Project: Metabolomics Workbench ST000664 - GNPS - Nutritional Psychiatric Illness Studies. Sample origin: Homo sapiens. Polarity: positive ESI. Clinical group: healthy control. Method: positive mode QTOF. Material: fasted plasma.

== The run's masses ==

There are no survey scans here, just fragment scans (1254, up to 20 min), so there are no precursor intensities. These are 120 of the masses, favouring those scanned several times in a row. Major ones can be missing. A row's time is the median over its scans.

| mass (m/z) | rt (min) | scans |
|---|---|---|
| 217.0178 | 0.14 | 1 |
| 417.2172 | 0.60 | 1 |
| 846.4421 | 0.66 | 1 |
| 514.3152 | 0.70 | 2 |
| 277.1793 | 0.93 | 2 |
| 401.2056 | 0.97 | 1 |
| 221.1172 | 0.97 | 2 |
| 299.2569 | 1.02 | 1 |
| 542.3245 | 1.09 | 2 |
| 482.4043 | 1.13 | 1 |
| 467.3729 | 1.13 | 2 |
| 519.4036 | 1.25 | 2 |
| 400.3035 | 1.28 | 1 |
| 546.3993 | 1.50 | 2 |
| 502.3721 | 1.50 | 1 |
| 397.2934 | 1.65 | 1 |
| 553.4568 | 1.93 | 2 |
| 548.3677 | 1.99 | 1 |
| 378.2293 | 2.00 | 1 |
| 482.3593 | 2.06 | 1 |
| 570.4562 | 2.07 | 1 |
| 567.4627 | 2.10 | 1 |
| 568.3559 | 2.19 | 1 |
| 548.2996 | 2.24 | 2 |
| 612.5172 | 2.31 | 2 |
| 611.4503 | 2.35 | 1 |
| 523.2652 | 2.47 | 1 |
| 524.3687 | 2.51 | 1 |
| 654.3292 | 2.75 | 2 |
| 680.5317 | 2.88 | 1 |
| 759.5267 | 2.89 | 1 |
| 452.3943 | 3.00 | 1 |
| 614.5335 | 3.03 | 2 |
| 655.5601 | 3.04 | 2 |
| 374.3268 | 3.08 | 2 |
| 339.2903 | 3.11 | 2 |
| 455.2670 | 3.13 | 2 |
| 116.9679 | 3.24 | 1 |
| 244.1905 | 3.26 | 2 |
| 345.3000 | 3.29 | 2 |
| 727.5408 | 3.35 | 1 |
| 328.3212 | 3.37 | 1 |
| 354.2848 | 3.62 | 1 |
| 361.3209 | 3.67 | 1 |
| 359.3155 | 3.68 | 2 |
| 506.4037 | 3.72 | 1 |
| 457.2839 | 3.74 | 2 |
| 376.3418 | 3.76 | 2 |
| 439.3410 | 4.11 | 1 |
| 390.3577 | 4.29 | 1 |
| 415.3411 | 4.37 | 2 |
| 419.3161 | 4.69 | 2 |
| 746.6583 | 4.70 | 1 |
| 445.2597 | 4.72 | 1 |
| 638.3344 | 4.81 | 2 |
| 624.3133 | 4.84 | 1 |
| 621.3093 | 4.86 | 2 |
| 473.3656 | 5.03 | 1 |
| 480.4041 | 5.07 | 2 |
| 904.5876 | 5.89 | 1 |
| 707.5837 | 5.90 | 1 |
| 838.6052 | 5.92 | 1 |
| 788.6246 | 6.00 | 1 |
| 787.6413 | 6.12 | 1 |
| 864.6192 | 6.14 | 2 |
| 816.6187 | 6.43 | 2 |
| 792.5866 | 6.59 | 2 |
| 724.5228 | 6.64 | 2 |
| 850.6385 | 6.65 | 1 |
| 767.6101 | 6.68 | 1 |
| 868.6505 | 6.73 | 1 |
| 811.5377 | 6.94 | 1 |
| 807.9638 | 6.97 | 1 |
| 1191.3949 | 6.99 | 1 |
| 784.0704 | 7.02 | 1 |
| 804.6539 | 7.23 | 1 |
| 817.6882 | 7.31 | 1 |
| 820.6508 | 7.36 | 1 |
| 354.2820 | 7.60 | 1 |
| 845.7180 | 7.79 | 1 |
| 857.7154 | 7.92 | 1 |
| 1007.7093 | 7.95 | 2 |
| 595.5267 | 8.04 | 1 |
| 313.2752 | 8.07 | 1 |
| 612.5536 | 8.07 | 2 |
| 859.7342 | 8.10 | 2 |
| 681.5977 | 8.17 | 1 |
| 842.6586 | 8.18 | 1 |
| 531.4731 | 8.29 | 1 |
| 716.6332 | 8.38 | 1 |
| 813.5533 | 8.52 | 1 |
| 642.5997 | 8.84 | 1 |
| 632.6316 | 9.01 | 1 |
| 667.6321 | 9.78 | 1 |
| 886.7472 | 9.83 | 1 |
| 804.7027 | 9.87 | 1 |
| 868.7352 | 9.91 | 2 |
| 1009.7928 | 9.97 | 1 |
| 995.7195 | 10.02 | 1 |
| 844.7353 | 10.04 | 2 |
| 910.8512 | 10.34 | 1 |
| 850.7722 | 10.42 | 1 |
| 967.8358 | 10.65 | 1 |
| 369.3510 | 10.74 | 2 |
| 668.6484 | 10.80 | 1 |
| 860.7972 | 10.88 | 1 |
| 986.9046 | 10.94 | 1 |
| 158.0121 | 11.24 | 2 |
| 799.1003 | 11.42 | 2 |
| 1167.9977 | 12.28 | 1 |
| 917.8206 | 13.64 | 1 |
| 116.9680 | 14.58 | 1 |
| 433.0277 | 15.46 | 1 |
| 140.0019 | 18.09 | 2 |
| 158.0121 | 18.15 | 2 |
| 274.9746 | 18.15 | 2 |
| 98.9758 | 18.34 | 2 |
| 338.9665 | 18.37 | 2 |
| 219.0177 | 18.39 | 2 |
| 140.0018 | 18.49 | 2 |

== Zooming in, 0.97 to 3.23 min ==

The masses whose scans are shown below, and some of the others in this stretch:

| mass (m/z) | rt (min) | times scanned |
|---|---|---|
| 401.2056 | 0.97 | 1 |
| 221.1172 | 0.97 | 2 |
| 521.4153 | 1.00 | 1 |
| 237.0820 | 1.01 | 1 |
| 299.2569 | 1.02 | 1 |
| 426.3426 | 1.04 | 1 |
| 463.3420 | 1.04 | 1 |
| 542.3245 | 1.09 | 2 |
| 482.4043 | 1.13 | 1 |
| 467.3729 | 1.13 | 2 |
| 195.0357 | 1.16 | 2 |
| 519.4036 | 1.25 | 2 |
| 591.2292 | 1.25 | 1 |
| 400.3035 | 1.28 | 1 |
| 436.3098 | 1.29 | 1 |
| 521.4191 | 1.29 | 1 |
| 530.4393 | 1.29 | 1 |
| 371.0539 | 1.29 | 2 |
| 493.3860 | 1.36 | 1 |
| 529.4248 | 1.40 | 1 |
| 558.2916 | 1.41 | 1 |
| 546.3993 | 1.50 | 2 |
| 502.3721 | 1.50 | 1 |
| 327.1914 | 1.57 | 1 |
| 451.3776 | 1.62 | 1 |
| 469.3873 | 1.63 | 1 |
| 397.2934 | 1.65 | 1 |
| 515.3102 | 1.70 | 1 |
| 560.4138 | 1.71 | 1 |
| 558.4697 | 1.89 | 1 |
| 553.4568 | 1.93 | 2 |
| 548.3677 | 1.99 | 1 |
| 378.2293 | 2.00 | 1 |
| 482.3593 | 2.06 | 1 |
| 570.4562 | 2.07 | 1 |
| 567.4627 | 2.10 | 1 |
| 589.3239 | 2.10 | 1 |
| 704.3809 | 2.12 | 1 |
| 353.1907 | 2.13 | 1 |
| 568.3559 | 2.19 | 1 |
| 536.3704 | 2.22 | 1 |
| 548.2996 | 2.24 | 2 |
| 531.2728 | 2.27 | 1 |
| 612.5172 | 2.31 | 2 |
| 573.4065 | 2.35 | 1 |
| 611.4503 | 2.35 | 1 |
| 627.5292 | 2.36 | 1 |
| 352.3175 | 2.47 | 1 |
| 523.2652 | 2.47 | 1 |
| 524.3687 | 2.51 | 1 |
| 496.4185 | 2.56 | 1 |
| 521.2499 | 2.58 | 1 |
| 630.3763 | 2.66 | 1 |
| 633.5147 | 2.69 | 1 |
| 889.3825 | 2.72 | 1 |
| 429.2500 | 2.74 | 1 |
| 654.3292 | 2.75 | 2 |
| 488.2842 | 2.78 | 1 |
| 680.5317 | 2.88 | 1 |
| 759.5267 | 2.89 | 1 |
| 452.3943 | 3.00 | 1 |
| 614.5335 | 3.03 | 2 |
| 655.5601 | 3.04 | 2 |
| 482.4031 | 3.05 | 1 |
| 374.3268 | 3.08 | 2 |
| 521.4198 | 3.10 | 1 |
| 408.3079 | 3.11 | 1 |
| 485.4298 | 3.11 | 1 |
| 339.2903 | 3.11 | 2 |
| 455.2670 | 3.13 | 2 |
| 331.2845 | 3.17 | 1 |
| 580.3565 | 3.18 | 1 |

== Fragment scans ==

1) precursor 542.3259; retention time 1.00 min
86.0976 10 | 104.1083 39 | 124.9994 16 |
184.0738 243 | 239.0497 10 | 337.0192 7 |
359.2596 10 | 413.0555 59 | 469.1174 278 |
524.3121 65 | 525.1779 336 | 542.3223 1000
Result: Composition C28H49NO7P+; not identified further.

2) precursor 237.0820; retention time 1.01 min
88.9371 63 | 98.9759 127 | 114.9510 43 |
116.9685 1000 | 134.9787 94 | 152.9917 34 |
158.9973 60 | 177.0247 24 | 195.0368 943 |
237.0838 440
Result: Reads as inorganic or metal-containing ion. (p = 0.93)

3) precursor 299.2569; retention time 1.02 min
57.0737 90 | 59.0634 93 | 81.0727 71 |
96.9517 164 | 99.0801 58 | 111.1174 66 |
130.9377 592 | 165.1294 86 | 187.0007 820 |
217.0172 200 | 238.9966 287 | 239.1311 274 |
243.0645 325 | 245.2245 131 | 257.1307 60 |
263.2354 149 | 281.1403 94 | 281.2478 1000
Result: Ion C18H35O3+, likely [M+H]+ of C18H34O3; structure open.

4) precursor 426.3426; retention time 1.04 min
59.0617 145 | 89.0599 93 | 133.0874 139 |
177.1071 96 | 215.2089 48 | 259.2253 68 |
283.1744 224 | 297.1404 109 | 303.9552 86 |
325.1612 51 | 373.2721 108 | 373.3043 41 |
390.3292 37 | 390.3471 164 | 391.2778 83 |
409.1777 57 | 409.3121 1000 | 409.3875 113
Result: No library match. Formula: undetermined. Low-mass fragments fit 89.0599 C4H9O2+, 59.0617 C2H7N2+.

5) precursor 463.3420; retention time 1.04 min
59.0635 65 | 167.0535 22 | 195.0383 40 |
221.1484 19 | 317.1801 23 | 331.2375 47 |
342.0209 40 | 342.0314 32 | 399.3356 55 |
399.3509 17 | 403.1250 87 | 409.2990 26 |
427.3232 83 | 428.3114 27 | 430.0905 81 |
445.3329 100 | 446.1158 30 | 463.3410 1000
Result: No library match. Formula: undetermined. Precursor loses H2O to 445.3329, 2 H2O to 427.3232.

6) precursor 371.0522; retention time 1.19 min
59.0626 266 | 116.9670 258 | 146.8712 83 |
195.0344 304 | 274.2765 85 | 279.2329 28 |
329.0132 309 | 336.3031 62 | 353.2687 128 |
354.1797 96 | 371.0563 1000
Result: Reads as metal adduct ion. This scan alone may not settle the call. (p = 0.72)

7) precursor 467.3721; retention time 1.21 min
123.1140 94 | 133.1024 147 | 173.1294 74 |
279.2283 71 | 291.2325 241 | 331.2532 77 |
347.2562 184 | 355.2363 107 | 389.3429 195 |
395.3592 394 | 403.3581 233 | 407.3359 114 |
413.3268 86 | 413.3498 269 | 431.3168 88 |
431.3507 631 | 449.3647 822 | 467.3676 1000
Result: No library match. Formula: undetermined. Precursor loses H2O to 449.3647, CH2O2 + H2O to 403.3581. Low-mass fragments fit 133.1024 C10H13+.

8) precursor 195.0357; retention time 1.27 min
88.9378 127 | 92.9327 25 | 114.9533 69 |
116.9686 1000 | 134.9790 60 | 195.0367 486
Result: Reads as inorganic or metal-containing ion. (p = 0.80)

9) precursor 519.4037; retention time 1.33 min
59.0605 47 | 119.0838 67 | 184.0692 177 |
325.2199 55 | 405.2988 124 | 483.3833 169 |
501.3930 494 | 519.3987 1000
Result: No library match. Formula: undetermined. Precursor loses 2 H2O to 483.3833. Low-mass fragments fit 59.0605 C2H7N2+.

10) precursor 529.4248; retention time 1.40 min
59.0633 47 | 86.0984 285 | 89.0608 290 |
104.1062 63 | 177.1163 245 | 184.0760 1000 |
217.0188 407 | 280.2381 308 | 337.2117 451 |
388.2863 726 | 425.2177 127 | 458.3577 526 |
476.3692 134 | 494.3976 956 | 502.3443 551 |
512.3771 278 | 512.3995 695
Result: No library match. Formula: undetermined. Precursor loses NH3 to 512.3995. Low-mass fragments fit 104.1062 C5H14NO+, 89.0608 C4H9O2+. Possible markers: 89.0608 (polyethylene glycol unit).

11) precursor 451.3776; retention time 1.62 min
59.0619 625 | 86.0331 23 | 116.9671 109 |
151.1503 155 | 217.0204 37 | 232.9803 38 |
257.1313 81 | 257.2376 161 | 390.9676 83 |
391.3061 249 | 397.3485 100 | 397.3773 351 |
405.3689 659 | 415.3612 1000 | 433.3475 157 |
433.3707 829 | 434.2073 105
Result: Ion formula probably C28H51O4+.

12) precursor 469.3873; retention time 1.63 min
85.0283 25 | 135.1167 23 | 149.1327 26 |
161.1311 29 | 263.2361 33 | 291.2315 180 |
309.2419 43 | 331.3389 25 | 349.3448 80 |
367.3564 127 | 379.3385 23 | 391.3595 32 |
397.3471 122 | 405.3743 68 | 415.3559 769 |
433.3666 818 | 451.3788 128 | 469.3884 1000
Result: Ion C28H53O5+, likely [M+H]+ of C28H52O5; structure open. (p = 0.86).
Assigned peaks: 469.3884 precursor; 451.3788 C28H51O4+ (H2O lost); 433.3666 C28H49O3+ (2 H2O lost); 415.3559 C28H47O2+ (3 H2O lost); 405.3743 C27H49O2+ (CH2O2 + H2O lost); 397.3471 C28H45O+; 367.3564 C24H47O2+ (C4H6O3 lost); 349.3448 C24H45O+ (C4H8O4 lost); 309.2419 C19H33O3+ (C9H20O2 lost); 263.2361 C18H31O+

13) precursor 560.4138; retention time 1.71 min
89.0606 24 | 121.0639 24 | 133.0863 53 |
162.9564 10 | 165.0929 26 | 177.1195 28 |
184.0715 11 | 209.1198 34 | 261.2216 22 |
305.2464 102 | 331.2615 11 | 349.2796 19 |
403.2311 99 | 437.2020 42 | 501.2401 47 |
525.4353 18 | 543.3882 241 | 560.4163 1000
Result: Ion C30H58NO8+, likely [M+NH4]+ of C30H54O8; structure open. (p = 0.93).
Assigned peaks: 560.4163 precursor; 543.3882 C30H55O8+ (NH3 lost); 403.2311 C20H35O8+ (C10H23N lost); 305.2464 C20H33O2+; 261.2216 C18H29O+; 209.1198 C15H15N+•; 121.0639 C8H9O+
Possible structures for C30H54O8 [M+NH4]+ (probability): CCCCCCCCCCc1ccc(OCCOCCOCCOCCOCCOCCOCCO)cc1 (in silico) (0.11); CCCCCCCC(C)(C)c1ccc(OCCOCCOCCOCCOCCOCCOCCO)cc1 (in silico) (0.04); not listed (0.85)

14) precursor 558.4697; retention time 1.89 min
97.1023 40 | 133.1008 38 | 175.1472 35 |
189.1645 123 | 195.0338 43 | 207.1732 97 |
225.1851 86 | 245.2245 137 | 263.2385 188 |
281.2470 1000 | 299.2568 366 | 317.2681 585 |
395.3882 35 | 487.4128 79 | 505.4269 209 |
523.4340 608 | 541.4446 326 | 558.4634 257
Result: Ion formula probably C32H64NO6+. (p = 0.89).
Assigned peaks: 541.4446 C32H61O6+ (NH3 lost); 523.4340 C32H59O5+ (H2O + NH3 lost); 505.4269 C32H57O4+ (2 H2O + NH3 lost); 487.4128 C32H55O3+; 317.2681 C18H37O4+; 299.2568 C18H35O3+; 281.2470 C18H33O2+; 263.2385 C18H31O+; 225.1851 C14H25O2+; 207.1732 C14H23O+; 189.1645 C14H21+; 97.1023 C7H13+

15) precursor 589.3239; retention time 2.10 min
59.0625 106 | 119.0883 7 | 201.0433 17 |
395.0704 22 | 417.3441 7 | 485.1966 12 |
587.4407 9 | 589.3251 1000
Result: Ion formula probably C35H45N2O6+. Another ion of the same compound would help confirm this.

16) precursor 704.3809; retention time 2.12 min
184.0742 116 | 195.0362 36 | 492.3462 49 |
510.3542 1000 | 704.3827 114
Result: Level 4: C44H50FN3O4 | [M+H]+.
Assigned peaks: 704.3827 precursor; 510.3542 C36H45FN+ (C8H6N2O4 lost)

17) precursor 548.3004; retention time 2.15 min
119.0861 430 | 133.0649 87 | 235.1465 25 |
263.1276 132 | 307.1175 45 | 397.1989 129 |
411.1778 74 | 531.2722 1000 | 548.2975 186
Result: Ion C33H42NO6+, likely [M+NH4]+ of C33H38O6; structure open. (p = 0.90).
Assigned peaks: 548.2975 precursor; 531.2722 C33H39O6+ (NH3 lost); 397.1989 C24H29O5+ (C9H13NO lost); 307.1175 C16H19O6+; 263.1276 C15H19O4+; 133.0649 C9H9O+; 119.0861 C9H11+

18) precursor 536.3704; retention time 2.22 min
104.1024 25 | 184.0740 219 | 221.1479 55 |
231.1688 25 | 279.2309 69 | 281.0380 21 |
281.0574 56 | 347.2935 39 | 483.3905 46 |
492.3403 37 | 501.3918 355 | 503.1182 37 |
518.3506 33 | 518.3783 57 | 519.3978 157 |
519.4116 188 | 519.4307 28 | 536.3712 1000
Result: Ion formula probably C27H55NO7P+.

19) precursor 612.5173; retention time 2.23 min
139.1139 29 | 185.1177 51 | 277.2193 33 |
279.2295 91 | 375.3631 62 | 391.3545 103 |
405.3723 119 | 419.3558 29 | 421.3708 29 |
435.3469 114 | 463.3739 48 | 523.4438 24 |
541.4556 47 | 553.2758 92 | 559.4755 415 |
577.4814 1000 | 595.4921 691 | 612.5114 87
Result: Ion C36H70NO6+, likely [M+NH4]+ of C36H66O6; structure open. (p = 0.85).
Assigned peaks: 595.4921 C36H67O6+ (NH3 lost); 577.4814 C36H65O5+ (H2O + NH3 lost); 559.4755 C36H63O4+ (2 H2O + NH3 lost); 405.3723 C27H49O2+; 375.3631 C26H47O+; 185.1177 C10H17O3+

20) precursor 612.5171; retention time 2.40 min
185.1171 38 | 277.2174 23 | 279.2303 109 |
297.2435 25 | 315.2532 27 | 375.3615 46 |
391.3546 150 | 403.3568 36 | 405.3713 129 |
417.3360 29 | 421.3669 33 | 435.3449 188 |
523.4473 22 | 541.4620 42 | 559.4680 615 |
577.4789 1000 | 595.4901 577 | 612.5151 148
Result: Ion formula probably C36H70NO6+. Another ion of the same compound would help confirm this.

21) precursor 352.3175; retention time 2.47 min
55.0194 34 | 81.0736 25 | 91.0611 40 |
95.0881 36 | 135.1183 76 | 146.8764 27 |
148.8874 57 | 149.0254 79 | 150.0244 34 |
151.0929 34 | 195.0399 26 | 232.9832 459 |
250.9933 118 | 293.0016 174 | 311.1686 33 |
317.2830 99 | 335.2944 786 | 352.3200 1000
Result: Composition C22H42NO2+; not identified further. (p = 1.00).
Assigned peaks: 352.3200 precursor; 335.2944 C22H39O2+ (NH3 lost); 317.2830 C22H37O+ (H2O + NH3 lost)

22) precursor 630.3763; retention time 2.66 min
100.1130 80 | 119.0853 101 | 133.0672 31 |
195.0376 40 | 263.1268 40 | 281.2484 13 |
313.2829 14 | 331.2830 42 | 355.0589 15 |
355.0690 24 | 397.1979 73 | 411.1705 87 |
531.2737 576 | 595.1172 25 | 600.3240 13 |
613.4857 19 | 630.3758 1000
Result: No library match. Formula: undetermined. Low-mass fragments fit 119.0853 C9H11+, 100.1130 C6H14N+.

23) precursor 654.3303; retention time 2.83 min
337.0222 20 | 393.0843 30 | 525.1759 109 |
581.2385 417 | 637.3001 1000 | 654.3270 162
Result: Ion formula probably C33H54NO8P2+. This scan alone may not settle the call.

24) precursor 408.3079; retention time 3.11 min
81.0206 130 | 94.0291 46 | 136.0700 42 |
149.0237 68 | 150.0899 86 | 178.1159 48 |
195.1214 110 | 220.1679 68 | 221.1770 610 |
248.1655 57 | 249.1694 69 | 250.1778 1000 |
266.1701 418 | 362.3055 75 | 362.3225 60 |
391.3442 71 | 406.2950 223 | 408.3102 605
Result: Composition C24H42NO4+; not identified further. This scan alone may not settle the call.

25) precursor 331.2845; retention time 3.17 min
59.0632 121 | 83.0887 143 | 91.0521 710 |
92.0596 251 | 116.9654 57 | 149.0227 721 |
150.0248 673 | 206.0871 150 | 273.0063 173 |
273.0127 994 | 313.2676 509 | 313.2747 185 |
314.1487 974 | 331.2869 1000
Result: Composition C19H39O4+; not identified further. This scan alone may not settle the call. Some main peaks are unassigned, so the spectrum may be mixed.

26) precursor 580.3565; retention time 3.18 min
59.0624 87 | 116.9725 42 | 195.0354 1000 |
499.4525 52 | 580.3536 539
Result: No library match. Formula candidates: C26H56NNaO9P+ 0.10.

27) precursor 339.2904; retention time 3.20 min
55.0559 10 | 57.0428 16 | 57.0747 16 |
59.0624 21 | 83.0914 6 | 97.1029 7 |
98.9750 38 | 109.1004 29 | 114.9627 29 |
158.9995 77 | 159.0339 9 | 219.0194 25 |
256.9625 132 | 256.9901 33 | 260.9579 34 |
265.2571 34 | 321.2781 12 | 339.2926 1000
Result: Ion formula probably C21H39O3+. This scan alone may not settle the call.

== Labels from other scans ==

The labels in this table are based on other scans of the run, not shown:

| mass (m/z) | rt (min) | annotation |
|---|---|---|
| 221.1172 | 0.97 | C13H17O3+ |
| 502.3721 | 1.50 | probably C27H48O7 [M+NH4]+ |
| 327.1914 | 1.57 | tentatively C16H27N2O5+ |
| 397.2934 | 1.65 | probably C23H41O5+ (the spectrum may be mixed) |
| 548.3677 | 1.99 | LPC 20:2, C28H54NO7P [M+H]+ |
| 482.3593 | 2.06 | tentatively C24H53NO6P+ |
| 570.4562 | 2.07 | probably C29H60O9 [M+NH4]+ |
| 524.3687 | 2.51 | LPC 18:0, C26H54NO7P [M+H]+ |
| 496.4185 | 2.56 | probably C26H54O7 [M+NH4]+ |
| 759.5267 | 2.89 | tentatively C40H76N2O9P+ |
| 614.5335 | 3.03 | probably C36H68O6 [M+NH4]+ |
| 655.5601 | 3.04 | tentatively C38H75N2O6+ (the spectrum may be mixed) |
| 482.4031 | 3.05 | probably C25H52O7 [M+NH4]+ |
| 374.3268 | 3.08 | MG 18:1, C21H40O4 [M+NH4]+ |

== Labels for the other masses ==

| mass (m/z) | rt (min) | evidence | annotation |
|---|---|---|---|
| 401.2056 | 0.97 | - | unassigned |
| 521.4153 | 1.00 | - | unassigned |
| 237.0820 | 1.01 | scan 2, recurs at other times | probably an inorganic or metal-containing ion (perhaps background, or a peak's tail) |
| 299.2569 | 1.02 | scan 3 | probably C18H34O3 [M+H]+ |
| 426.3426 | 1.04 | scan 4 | unassigned |
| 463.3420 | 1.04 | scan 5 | unassigned |
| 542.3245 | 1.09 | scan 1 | probably C28H49NO7P+ |
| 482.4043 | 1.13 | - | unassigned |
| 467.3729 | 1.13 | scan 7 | unassigned |
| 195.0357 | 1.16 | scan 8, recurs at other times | probably an inorganic or metal-containing ion (perhaps background, or a peak's tail) |
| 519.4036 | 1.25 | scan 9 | unassigned |
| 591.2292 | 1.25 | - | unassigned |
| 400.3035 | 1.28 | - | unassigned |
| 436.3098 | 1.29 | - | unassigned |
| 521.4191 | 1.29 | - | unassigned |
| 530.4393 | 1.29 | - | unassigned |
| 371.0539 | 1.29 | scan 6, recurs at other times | probably a metal adduct ion (perhaps background, or a peak's tail) |
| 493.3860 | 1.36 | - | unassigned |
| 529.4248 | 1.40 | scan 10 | unassigned |
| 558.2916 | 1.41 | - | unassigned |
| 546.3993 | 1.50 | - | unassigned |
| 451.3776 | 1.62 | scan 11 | tentatively C28H51O4+ |
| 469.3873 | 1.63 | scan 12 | probably C28H52O5 [M+H]+ |
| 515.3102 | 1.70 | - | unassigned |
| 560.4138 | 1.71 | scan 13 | probably C30H54O8 [M+NH4]+ |
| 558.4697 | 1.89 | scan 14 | tentatively C32H64NO6+ |
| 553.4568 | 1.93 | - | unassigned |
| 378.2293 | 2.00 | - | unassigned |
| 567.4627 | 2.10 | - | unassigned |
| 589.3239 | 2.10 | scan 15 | tentatively C35H45N2O6+ |
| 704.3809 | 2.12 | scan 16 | probably C44H50FN3O4 [M+H]+ |
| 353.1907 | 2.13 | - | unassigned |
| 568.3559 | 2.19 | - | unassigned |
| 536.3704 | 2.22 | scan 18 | tentatively C27H55NO7P+ |
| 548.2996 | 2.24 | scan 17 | probably C33H38O6 [M+NH4]+ |
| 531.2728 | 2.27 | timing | probably [M+H]+ of the molecule that gives 548.2996 (C33H38O6) |
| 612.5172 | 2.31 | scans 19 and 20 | probably C36H66O6 [M+NH4]+ |
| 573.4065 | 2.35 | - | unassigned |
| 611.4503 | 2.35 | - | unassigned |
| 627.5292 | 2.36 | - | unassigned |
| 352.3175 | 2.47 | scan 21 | C22H42NO2+ |
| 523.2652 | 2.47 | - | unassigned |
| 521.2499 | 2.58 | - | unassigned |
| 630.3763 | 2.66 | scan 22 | unassigned |
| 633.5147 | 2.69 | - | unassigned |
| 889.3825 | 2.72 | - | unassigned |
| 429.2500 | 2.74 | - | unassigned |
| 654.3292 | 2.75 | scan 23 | tentatively C33H54NO8P2+ |
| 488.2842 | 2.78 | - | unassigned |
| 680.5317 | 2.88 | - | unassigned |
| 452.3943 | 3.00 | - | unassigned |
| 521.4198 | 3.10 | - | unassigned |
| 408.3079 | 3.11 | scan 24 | probably C24H42NO4+ |
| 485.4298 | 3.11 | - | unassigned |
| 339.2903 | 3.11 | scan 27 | tentatively C21H39O3+ |
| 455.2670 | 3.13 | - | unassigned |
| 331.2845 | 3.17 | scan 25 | probably C19H39O4+ (the spectrum may be mixed) |
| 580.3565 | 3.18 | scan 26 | unassigned |

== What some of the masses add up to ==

- At 2.24 min, 2 masses probably come from one molecule, C33H38O6: 548.2996 [M+NH4]+ and 531.2728 [M+H]+.